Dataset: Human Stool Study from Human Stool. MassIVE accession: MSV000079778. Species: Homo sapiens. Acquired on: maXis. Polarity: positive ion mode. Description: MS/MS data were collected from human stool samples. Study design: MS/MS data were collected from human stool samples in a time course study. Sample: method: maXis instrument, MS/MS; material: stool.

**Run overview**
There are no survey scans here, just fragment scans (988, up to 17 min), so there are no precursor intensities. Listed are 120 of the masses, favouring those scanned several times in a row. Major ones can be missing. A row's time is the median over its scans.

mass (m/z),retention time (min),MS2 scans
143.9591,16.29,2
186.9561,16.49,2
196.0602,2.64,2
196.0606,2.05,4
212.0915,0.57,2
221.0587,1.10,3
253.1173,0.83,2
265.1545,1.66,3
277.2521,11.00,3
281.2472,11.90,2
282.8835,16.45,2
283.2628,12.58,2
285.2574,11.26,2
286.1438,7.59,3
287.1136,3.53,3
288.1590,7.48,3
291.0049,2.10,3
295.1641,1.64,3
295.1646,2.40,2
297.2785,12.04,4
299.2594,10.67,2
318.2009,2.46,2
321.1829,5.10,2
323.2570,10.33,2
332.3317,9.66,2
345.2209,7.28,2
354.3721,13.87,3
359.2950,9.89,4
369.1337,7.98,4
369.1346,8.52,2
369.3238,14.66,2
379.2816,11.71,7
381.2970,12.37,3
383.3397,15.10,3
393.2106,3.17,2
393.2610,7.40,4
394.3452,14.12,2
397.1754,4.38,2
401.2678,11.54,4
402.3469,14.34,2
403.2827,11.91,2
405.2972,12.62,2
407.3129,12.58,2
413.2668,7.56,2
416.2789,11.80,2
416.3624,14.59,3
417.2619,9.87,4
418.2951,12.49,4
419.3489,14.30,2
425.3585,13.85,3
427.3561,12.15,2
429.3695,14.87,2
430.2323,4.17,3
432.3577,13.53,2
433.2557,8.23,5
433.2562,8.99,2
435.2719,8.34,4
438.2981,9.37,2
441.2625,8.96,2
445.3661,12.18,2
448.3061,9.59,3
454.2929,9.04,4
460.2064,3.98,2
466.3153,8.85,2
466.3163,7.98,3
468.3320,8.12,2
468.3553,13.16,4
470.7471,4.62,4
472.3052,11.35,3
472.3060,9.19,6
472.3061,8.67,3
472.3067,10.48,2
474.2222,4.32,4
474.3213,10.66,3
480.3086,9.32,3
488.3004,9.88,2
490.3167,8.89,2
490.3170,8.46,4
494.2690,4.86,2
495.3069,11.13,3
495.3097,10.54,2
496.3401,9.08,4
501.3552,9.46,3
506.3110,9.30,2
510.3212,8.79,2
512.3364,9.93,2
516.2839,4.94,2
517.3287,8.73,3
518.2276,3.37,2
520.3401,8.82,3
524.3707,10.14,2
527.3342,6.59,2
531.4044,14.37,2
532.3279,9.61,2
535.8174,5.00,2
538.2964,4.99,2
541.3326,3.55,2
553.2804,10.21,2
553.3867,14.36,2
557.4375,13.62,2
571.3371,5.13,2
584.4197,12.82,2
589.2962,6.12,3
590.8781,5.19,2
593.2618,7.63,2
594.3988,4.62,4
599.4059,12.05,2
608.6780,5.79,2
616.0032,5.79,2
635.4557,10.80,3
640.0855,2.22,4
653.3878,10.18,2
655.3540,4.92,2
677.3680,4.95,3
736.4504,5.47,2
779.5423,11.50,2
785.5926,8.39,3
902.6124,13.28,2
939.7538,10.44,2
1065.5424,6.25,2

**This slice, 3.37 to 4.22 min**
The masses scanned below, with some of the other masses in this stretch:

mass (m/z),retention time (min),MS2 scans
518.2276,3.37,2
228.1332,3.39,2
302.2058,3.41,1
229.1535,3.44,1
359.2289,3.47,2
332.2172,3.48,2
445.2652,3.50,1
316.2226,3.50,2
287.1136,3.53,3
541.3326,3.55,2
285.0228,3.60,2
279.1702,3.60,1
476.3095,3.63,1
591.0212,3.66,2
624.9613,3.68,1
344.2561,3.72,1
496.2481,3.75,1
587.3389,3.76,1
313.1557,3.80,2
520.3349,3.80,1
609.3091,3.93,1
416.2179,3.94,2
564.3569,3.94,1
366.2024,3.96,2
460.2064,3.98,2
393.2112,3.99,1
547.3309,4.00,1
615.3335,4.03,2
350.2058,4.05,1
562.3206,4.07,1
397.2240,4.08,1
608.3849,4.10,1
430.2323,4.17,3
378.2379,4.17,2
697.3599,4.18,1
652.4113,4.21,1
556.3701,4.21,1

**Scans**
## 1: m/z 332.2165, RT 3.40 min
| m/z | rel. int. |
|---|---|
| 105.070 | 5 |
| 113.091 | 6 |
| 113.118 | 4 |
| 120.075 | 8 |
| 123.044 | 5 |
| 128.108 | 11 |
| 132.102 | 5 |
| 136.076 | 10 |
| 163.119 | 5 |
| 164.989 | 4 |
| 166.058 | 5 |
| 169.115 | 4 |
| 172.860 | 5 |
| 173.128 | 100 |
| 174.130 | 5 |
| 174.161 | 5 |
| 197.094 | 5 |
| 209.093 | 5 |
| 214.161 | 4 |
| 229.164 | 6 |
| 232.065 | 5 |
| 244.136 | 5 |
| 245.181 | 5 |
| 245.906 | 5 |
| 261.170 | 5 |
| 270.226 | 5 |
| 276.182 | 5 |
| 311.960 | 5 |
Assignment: Ion C15H30N3O5+, likely [M+H]+ of C15H29N3O5; structure open. This scan alone may not settle the call.
Annotated peaks:
  276.182: C13H26NO5+ (loss of C2H4N2)
  261.170: C13H25O5+ (loss of C2H5N3)
  173.128: C8H17N2O2+ (loss of C7H13NO3)
  136.076: C8H10NO+
  132.102: C6H14NO2+
  128.108: C7H14NO+
  123.044: C7H7O2+
  105.070: C8H9+

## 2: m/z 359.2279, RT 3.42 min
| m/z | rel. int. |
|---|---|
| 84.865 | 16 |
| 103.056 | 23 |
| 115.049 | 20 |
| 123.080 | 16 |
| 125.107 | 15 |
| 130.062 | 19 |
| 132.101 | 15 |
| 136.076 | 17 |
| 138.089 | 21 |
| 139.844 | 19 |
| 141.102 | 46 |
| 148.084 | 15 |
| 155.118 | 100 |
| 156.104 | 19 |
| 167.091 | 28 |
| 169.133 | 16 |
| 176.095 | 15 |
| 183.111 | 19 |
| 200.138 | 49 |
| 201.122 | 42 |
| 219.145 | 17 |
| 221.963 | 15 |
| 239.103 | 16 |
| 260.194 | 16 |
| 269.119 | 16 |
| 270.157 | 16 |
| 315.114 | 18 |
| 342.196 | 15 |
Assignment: [M+H]+ of C16H30N4O5; a weak lead is Asn-Ile-Leu, CCC(C)C(NC(=O)C(N)CC(N)=O)C(=O)NC(CC(C)C)C(=O)O or something close to it. This scan alone may not settle the call.
Annotated peaks:
  219.145: C8H19N4O3+ (loss of C8H12O2)
  201.122: C9H17N2O3+ (loss of C7H14N2O2)
  200.138: C9H18N3O2+ (loss of C7H13NO3)
  169.133: C9H17N2O+ (loss of C7H14N2O4)
  167.091: C6H15O5+ (loss of C10H16N4)
  155.118: C8H15N2O+
  141.102: C7H13N2O+
  136.076: C8H10NO+
  125.107: C7H13N2+
  123.080: C8H11O+

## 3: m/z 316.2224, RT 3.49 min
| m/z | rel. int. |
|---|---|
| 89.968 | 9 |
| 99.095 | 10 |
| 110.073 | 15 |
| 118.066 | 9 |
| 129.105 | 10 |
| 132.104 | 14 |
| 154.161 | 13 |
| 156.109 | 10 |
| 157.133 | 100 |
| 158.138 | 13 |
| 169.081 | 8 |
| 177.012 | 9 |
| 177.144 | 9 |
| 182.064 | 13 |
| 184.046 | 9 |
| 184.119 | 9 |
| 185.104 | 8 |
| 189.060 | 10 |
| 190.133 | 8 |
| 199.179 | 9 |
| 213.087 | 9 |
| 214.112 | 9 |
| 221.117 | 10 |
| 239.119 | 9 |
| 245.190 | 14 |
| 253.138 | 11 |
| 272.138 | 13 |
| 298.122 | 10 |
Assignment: Ion C15H30N3O4+, likely [M+H]+ of C15H29N3O4; structure open. This scan alone may not settle the call.
Annotated peaks:
  157.133: C8H17N2O+ (loss of C7H13NO3)
  118.066: C8H8N+
Possible structures for C15H29N3O4 [M+H]+ (probability):
  Ala-Ile-Ile, CCC(C)C(NC(=O)C(NC(=O)C(C)N)C(C)CC)C(=O)O: 0.10
  Leu-Ala-Leu, CC(C)CC(N)C(=O)NC(C)C(=O)NC(CC(C)C)C(=O)O: 0.09
  Ala-Leu-Leu, CC(C)CC(NC(=O)C(CC(C)C)NC(=O)C(C)N)C(=O)O: 0.09
  Ala-Leu-Ile, CCC(C)C(NC(=O)C(CC(C)C)NC(=O)C(C)N)C(=O)O: 0.07
  Ala-Ile-Leu, CCC(C)C(NC(=O)C(C)N)C(=O)NC(CC(C)C)C(=O)O: 0.05
  none of these: 0.60

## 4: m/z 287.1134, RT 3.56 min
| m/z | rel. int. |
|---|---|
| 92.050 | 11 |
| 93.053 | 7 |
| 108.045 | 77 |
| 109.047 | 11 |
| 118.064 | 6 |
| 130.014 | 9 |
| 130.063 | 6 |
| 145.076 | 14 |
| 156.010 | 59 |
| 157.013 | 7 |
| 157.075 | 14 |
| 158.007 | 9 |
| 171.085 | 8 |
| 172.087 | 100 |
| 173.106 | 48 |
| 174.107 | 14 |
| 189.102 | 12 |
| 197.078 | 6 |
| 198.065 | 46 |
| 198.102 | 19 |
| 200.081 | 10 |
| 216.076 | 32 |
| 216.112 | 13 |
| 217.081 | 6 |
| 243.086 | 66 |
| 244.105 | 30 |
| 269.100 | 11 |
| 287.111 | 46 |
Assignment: Tentatively 10-(2-hydroxyethyl)-7,8-dimethylbenzo[g]pteridine-2,4-dione, Cc1cc2nc3c(=O)[nH]c(=O)nc-3n(CCO)c2cc1C (C14H14N4O3, [M+H]+).
Annotated peaks:
  287.111: C14H15N4O3+ precursor
  216.112: C12H14N3O+ (loss of C2HNO2)
  216.076: C11H10N3O2+ (loss of C3H5NO)
  200.081: C11H10N3O+ (loss of C3H5NO2)
  198.102: C12H12N3+ (loss of C2H3NO3)
  198.065: C11H8N3O+ (loss of C3H7NO2)
  189.102: C11H13N2O+ (loss of C3H2N2O2)
  172.087: C10H10N3+ (loss of C4H5NO3)
  157.075: C10H9N2+ (loss of C4H6N2O3)
  145.076: C9H9N2+ (loss of C5H6N2O3)
  118.064: C8H8N+ (loss of C6H7N3O3)
  108.045: C6H6NO+ (loss of C8H9N3O2)
  92.050: C6H6N+ (loss of C8H9N3O3)
Possible structures for C14H14N4O3 [M+H]+ (probability):
  10-(2-hydroxyethyl)-7,8-dimethylbenzo[g]pteridine-2,4-dione, Cc1cc2nc3c(=O)[nH]c(=O)nc-3n(CCO)c2cc1C: 0.56
  none of these: 0.44

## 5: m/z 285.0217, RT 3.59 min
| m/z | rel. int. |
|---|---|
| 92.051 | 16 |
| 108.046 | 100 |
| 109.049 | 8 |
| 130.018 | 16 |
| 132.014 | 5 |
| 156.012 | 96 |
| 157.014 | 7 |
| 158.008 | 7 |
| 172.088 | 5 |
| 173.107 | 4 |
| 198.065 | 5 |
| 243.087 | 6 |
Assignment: Likely Sulfachloropyridazine, Nc1ccc(S(=O)(=O)Nc2ccc(Cl)nn2)cc1 (C10H9ClN4O2S, [M+H]+).

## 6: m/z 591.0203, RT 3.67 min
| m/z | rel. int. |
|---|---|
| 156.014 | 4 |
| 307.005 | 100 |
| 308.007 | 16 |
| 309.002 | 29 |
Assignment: Appears at about the same time as scan 5, and together they fit one molecule, C10H9ClN4O2S, as [M+H]+ there and [2M+Na]+ here. So this ion is probably C20H18Cl2N8NaO4S2+.

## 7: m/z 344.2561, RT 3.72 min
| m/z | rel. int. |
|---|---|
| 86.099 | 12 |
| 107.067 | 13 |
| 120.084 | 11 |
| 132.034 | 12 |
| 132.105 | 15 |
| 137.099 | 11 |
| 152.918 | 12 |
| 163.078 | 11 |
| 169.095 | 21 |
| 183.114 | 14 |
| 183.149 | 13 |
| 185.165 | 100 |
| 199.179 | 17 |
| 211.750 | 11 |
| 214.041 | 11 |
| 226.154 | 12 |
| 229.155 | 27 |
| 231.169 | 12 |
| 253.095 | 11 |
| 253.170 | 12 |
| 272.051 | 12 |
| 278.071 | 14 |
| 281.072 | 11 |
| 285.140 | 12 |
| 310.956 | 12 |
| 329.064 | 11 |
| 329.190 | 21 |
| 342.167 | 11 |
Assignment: Composition C17H34N3O4+; not identified further. This scan alone may not settle the call. Much of the strong signal is not assigned to this ion.

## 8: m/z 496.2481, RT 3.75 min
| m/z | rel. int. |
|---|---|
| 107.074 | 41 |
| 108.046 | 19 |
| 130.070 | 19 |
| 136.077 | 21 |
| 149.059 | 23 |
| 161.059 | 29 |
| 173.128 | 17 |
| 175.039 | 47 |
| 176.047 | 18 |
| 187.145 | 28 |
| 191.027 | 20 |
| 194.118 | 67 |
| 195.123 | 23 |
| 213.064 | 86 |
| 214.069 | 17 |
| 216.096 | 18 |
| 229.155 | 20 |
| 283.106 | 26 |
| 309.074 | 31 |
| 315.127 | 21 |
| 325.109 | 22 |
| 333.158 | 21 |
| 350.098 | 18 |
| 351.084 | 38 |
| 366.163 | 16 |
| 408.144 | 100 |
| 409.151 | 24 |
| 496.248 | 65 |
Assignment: Ion C27H34N3O6+, likely [M+H]+ of C27H33N3O6; structure open. This scan alone may not settle the call.
Annotated peaks:
  496.248: C27H34N3O6+ precursor
  408.144: C23H22NO6+ (loss of C4H12N2)
  366.163: C24H20N3O+
  351.084: C20H15O6+ (loss of C7H19N3)
  333.158: C21H21N2O2+ (loss of C6H13NO4)
  325.109: C19H17O5+ (loss of C8H17N3O)
  229.155: C11H21N2O3+
  213.064: C12H9N2O2+
  194.118: C11H16NO2+
  187.145: C9H19N2O2+
  175.039: C10H7O3+
  173.128: C8H17N2O2+
  161.059: C10H9O2+
  136.077: C8H10NO+
Possible structures for C27H33N3O6 [M+H]+ (probability):
  COc1ccc2cc1Oc1cc(cc(OC)c1O)C=CC(=O)NCCCCNCCCNC(=O)C=C2: 0.06
  COc1cc2ccc1Oc1cc(cc(OC)c1O)C=CC(=O)NCCCCNCCCNC(=O)C=C2 (in silico): 0.04
  COc1c2ccc(c1OC)Oc1cc(ccc1O)C=CC(=O)NCCCNCCCCNC(=O)C=C2: 0.03
  none of these: 0.87

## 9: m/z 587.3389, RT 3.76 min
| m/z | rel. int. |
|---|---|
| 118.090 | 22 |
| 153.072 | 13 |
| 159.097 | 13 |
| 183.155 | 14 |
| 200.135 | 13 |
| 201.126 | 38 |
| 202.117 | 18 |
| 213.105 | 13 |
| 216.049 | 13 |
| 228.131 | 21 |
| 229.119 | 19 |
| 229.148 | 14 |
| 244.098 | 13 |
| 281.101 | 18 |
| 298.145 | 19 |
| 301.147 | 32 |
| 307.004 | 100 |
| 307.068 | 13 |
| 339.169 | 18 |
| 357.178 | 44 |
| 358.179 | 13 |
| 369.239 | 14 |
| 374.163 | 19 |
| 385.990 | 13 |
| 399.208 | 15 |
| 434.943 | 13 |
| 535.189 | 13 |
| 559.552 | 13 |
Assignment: Ion C26H47N6O9+, likely [M+H]+ of C26H46N6O9; structure open. This scan alone may not settle the call.
Annotated peaks:
  399.208: C14H31N4O9+ (loss of C12H16N2)
  369.239: C19H33N2O5+
  357.178: C15H25N4O6+
  339.169: C15H23N4O5+
  307.068: C12H11N4O6+
  298.145: C18H20NO3+
  244.098: C14H14NO3+
  228.131: C5H18N5O5+

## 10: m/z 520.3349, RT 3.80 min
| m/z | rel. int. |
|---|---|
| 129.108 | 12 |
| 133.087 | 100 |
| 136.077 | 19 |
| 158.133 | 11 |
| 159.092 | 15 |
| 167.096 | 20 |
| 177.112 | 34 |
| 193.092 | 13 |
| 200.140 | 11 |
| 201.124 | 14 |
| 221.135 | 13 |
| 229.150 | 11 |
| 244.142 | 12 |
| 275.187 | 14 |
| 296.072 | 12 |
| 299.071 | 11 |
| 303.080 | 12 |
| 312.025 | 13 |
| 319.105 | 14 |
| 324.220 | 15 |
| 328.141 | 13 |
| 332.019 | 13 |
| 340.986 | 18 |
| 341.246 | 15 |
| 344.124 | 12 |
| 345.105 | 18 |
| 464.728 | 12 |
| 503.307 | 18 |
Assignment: Best ion formula, uncertain: C22H50NO12+. This scan alone may not settle the call. Much of the strong signal is not assigned to this ion.

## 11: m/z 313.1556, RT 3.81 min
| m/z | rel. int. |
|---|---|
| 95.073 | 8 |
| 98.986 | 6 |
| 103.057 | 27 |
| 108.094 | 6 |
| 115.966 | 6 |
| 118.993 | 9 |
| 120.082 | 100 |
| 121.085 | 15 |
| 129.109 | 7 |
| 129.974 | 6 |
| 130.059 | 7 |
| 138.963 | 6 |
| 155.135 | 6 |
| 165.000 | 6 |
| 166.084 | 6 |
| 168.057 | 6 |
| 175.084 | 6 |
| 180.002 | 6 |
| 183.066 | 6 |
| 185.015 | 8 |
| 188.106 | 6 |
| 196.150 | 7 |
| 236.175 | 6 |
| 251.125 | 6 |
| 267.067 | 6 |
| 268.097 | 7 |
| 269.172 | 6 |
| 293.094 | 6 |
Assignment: Ion C18H21N2O3+, likely [M+H]+ of C18H20N2O3; structure open. Likely class: Carboxylic acids and derivatives.
Annotated peaks:
  268.097: C16H14NO3+ (loss of C2H7N)
  188.106: C12H14NO+ (loss of C6H7NO2)
  120.082: C8H10N+ (loss of C10H11NO3)
Possible structures for C18H20N2O3 [M+H]+ (probability):
  Phe-Phe, NC(Cc1ccccc1)C(=O)NC(Cc1ccccc1)C(=O)O: 0.36
  Cc1ccc(NC(=O)NC(Cc2ccccc2)C(=O)O)cc1C: 0.09
  none of these: 0.55

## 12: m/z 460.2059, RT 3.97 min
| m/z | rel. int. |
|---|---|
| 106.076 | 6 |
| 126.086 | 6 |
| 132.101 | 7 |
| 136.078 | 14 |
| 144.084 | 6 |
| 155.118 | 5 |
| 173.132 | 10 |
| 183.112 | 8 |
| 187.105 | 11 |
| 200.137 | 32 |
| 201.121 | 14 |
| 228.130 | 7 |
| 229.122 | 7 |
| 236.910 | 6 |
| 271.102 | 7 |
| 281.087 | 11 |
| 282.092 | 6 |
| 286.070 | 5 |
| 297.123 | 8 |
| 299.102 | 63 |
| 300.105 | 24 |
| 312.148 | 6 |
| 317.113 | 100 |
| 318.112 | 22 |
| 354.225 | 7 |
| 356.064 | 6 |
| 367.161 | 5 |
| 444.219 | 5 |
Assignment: Best ion formula, uncertain: C23H30N3O7+. This scan alone may not settle the call.
Annotated peaks:
  318.112: C20H16NO3+
  317.113: C16H17N2O5+ (loss of C7H13NO2)
  312.148: C21H18N3+
  299.102: C16H15N2O4+ (loss of C7H15NO3)
  297.123: C17H17N2O3+ (loss of C6H13NO4)
  286.070: C15H12NO5+ (loss of C8H18N2O2)
  282.092: C20H12NO+
  229.122: C15H17O2+
  183.112: C9H15N2O2+
  173.132: C13H17+
  155.118: C8H15N2O+
  132.101: C6H14NO2+

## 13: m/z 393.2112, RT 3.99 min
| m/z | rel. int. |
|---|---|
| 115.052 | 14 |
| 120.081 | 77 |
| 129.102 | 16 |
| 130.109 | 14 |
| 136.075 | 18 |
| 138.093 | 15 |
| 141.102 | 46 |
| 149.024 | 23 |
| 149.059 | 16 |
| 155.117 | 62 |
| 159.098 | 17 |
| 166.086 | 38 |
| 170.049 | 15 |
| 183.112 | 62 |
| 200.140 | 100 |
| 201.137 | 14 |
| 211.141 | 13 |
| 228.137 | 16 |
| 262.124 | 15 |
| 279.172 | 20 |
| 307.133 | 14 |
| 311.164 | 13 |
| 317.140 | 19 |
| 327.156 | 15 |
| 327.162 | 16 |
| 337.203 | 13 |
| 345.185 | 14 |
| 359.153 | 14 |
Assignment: Best ion formula, uncertain: C19H29N4O5+.
Annotated peaks:
  279.172: C15H23N2O3+ (loss of C4H6N2O2)
  262.124: C18H16NO+
  211.141: C6H19N4O4+ (loss of C13H10O)
  200.140: C9H18N3O2+ (loss of C10H11NO3)
  183.112: C9H15N2O2+
  166.086: C9H12NO2+
  155.117: C8H15N2O+
  149.059: C9H9O2+
  149.024: C8H5O3+
  141.102: C7H13N2O+
  136.075: C8H10NO+
  129.102: C6H13N2O+
  120.081: C8H10N+
Possible structures for C19H28N4O5 [M+H]+ (probability):
  Asn-Leu-Phe, CC(C)CC(NC(=O)C(N)CC(N)=O)C(=O)NC(Cc1ccccc1)C(=O)O: 0.14
  Leu-Asn-Phe, CC(C)CC(N)C(=O)NC(CC(N)=O)C(=O)NC(Cc1ccccc1)C(=O)O: 0.07
  Gln-Val-Phe, CC(C)C(NC(=O)C(N)CCC(N)=O)C(=O)NC(Cc1ccccc1)C(=O)O: 0.05
  Asn-Ile-Phe, CCC(C)C(NC(=O)C(N)CC(N)=O)C(=O)NC(Cc1ccccc1)C(=O)O: 0.04
  none of these: 0.70

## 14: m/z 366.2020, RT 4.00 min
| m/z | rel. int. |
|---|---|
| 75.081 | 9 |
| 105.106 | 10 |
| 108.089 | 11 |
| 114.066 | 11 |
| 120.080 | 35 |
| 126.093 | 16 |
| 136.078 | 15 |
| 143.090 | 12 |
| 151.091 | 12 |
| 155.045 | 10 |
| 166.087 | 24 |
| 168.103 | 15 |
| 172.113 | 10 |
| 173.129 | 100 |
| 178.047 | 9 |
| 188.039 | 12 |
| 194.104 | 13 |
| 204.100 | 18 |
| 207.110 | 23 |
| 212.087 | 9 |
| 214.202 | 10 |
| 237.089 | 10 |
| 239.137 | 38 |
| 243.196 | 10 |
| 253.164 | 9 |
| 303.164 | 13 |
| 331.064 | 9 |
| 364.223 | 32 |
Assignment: Best ion formula, uncertain: C18H28N3O5+.
Annotated peaks:
  237.089: C16H13O2+
  194.104: C7H16NO5+ (loss of C11H12N2)
  178.047: C4H8N3O5+ (loss of C14H20)
  173.129: C8H17N2O2+ (loss of C10H11NO3)
  172.113: C12H14N+ (loss of C6H14N2O5)
  168.103: C9H14NO2+ (loss of C9H14N2O3)
  166.087: C9H12NO2+
  155.045: C6H7N2O3+
  120.080: C8H10N+
  114.066: C4H8N3O+
  75.081: C4H11O+
Possible structures for C18H27N3O5 [M+H]+ (probability):
  Ser-Leu-Phe, CC(C)CC(NC(=O)C(N)CO)C(=O)NC(Cc1ccccc1)C(=O)O: 0.10
  Thr-Val-Phe, CC(C)C(NC(=O)C(N)C(C)O)C(=O)NC(Cc1ccccc1)C(=O)O: 0.06
  Leu-Ser-Phe, CC(C)CC(N)C(=O)NC(CO)C(=O)NC(Cc1ccccc1)C(=O)O: 0.06
  Ser-Ile-Phe, CCC(C)C(NC(=O)C(N)CO)C(=O)NC(Cc1ccccc1)C(=O)O: 0.04
  none of these: 0.74

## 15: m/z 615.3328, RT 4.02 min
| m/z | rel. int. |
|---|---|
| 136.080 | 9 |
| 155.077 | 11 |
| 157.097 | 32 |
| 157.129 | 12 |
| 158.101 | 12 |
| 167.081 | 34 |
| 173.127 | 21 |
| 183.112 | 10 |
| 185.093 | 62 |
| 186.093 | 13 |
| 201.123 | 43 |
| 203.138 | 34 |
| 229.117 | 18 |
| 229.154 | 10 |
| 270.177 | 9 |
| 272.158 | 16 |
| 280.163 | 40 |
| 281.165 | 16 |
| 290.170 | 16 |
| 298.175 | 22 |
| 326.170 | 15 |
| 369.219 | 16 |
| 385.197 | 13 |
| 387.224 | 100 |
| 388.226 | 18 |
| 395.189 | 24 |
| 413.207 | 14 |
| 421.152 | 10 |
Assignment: Ion C27H47N6O10+, likely [M+H]+ of C27H46N6O10; structure open. Likely class: Polypeptides.
Annotated peaks:
  385.197: C18H29N2O7+
  326.170: C15H24N3O5+
  290.170: C12H24N3O5+
  270.177: C8H24N5O5+
  229.154: C11H21N2O3+
  203.138: C9H19N2O3+
  201.123: C9H17N2O3+
  185.093: C8H13N2O3+
  183.112: C9H15N2O2+
  167.081: C8H11N2O2+
  157.097: C7H13N2O2+

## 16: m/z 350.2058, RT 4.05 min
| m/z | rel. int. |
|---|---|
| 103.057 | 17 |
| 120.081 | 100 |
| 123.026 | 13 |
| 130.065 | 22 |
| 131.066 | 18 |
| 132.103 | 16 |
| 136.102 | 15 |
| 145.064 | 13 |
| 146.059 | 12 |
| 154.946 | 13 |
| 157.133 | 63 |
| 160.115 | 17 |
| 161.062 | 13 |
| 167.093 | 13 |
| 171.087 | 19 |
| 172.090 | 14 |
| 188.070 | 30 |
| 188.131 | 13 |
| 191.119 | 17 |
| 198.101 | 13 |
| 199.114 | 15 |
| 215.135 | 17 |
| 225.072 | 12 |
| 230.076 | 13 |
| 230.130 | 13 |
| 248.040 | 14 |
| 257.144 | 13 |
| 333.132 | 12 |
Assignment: Best ion formula, uncertain: C18H28N3O4+.

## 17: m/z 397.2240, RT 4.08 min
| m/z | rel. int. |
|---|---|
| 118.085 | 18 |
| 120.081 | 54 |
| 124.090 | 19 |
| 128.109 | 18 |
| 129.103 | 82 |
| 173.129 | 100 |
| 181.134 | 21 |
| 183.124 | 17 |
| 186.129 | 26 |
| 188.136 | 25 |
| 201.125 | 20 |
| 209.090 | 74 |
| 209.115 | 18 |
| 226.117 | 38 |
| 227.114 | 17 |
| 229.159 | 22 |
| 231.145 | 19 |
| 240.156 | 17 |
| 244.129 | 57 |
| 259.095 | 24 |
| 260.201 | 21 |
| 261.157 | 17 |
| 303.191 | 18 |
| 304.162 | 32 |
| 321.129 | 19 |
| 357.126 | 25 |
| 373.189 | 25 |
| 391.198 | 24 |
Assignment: Small ions: 120.081 C8H10N+, 118.085 C5H12NO2+. Possible markers: 120.081 (phenylalanine immonium). No confident formula. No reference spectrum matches.

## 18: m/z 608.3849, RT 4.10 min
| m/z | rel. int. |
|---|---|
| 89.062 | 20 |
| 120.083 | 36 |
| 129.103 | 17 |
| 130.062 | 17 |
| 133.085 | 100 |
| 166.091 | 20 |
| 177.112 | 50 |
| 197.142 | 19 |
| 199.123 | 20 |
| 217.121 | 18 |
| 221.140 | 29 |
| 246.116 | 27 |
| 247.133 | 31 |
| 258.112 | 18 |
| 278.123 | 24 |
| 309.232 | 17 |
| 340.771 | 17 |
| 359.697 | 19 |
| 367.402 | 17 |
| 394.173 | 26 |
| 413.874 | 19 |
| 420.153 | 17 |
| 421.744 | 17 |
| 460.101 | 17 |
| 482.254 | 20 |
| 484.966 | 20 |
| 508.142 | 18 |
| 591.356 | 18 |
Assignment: Best ion formula, uncertain: C26H58NO14+.

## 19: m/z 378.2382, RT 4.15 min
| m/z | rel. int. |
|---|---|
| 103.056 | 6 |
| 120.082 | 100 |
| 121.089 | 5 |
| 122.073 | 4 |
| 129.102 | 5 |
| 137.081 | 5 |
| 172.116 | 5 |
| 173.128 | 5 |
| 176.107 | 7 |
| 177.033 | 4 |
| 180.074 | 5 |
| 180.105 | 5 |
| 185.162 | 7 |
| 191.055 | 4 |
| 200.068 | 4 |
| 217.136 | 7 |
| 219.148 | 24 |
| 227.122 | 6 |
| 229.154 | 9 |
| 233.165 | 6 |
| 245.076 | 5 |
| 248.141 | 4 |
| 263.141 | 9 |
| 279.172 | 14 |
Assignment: Ion C20H32N3O4+, likely [M+H]+ of C20H31N3O4; structure open. Much of the strong signal is not assigned to this ion.

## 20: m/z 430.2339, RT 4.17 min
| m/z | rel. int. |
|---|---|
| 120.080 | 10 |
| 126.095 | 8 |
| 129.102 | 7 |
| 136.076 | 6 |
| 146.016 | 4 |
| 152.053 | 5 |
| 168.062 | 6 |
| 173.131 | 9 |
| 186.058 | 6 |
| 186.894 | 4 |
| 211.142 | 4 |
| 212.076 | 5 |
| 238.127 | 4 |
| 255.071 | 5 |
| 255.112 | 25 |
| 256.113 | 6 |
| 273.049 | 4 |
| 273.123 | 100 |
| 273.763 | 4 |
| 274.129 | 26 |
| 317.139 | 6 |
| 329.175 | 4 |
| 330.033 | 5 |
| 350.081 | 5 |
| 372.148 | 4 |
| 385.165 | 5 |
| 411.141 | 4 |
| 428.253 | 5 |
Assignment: Best ion formula, uncertain: C23H32N3O5+. This scan alone may not settle the call.
Annotated peaks:
  329.175: C20H25O4+ (loss of C3H7N3O)
  317.139: C18H21O5+ (loss of C5H11N3)
  273.123: C15H17N2O3+ (loss of C8H15NO2)
  273.049: C13H9N2O5+ (loss of C10H23N)
  255.112: C15H15N2O2+ (loss of C8H17NO3)
  173.131: C13H17+
  168.062: C3H10N3O5+
  136.076: C8H10NO+
  129.102: C6H13N2O+
  120.080: C8H10N+

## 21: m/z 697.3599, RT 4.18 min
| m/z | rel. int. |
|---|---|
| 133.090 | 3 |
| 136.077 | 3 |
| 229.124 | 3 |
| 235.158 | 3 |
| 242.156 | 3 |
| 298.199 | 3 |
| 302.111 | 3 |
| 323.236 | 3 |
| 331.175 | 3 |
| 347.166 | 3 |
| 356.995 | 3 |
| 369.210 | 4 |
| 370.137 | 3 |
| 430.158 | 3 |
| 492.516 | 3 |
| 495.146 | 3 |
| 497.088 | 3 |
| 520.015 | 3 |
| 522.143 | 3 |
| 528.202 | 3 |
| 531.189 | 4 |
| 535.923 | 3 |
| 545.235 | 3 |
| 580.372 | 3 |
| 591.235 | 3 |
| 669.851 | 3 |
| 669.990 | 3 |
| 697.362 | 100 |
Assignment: Best ion formula, uncertain: C30H58NaO16+. This ion alone may not settle the call.

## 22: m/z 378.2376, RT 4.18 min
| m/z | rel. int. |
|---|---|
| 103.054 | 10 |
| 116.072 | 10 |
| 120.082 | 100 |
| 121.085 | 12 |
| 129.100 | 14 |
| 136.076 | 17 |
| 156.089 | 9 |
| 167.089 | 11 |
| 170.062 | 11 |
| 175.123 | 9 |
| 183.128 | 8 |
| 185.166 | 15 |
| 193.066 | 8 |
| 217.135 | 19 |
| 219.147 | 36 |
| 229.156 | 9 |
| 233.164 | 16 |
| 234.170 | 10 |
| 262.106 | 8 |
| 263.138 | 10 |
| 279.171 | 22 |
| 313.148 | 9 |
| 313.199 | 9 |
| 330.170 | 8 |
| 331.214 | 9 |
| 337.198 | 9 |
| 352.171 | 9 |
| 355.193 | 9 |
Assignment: Composition C20H32N3O4+; not identified further. This scan alone may not settle the call.

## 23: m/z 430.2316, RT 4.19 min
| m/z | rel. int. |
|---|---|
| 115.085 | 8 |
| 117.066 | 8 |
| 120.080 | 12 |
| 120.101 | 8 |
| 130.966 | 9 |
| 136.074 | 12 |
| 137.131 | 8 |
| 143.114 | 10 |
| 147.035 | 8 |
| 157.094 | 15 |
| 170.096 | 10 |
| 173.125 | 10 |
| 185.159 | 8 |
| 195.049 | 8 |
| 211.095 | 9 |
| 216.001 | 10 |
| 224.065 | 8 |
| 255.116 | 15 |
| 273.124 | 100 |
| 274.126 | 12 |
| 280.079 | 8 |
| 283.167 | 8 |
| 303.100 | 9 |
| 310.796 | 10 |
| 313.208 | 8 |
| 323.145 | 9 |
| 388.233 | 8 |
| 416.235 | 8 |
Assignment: Best ion formula, uncertain: C23H32N3O5+. This scan alone may not settle the call.
Annotated peaks:
  303.100: C15H15N2O5+ (loss of C8H17N)
  283.167: C14H23N2O4+ (loss of C9H9NO)
  273.124: C15H17N2O3+ (loss of C8H15NO2)
  255.116: C20H15+
  224.065: C9H10N3O4+
  170.096: C12H12N+
  136.074: C8H10NO+
  120.080: C8H10N+
  117.066: C4H9N2O2+

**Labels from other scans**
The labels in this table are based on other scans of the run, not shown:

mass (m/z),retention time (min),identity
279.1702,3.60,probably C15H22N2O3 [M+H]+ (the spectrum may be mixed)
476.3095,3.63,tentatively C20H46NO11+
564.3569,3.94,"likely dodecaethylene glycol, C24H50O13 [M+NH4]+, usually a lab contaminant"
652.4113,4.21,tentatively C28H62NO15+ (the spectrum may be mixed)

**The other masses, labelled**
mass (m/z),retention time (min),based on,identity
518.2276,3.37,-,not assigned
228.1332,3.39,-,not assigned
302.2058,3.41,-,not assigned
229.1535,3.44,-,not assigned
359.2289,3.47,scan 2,"tentatively Asn-Ile-Leu or an isomer, C16H30N4O5 [M+H]+"
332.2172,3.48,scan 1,probably C15H29N3O5 [M+H]+
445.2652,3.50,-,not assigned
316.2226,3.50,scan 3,probably C15H29N3O4 [M+H]+
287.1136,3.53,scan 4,"tentatively 10-(2-hydroxyethyl)-7,8-dimethylbenzo[g]pteridine-2,4-dione, C14H14N4O3 [M+H]+"
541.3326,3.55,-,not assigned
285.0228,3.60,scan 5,"likely Sulfachloropyridazine, C10H9ClN4O2S [M+H]+, often an added standard"
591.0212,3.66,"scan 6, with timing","probably [2M+Na]+ of the molecule that gives 285.0228 (likely Sulfachloropyridazine), often an added standard"
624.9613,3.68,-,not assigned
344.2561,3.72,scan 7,probably C17H34N3O4+ (the spectrum may be mixed)
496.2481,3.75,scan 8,probably C27H33N3O6 [M+H]+
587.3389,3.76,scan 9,probably C26H46N6O9 [M+H]+
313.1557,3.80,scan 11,probably C18H20N2O3 [M+H]+
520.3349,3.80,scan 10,tentatively C22H50NO12+ (the spectrum may be mixed)
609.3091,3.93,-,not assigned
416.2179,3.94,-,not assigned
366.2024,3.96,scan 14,tentatively C18H28N3O5+
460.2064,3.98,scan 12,tentatively C23H30N3O7+
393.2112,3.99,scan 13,tentatively C19H29N4O5+
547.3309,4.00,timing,"probably [M+H]+ of the molecule that gives 564.3569 (likely dodecaethylene glycol), usually a lab contaminant"
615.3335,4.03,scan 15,probably C27H46N6O10 [M+H]+
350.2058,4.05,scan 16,tentatively C18H28N3O4+
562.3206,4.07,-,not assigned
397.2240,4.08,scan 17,not assigned
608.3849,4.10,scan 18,tentatively C26H58NO14+
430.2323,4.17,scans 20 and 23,tentatively C23H32N3O5+
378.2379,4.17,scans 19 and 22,probably C20H31N3O4 [M+H]+ (the spectrum may be mixed)
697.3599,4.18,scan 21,tentatively C30H58NaO16+
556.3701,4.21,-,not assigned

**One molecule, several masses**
- At 3.60 min, 2 masses probably come from one molecule, likely Sulfachloropyridazine (C10H9ClN4O2S), often an added standard: 285.0228 [M+H]+ and 591.0212 [2M+Na]+.
- At 3.94 min, 2 masses probably come from one molecule, likely dodecaethylene glycol (C24H50O13), usually a lab contaminant: 564.3569 [M+NH4]+ and 547.3309 [M+H]+.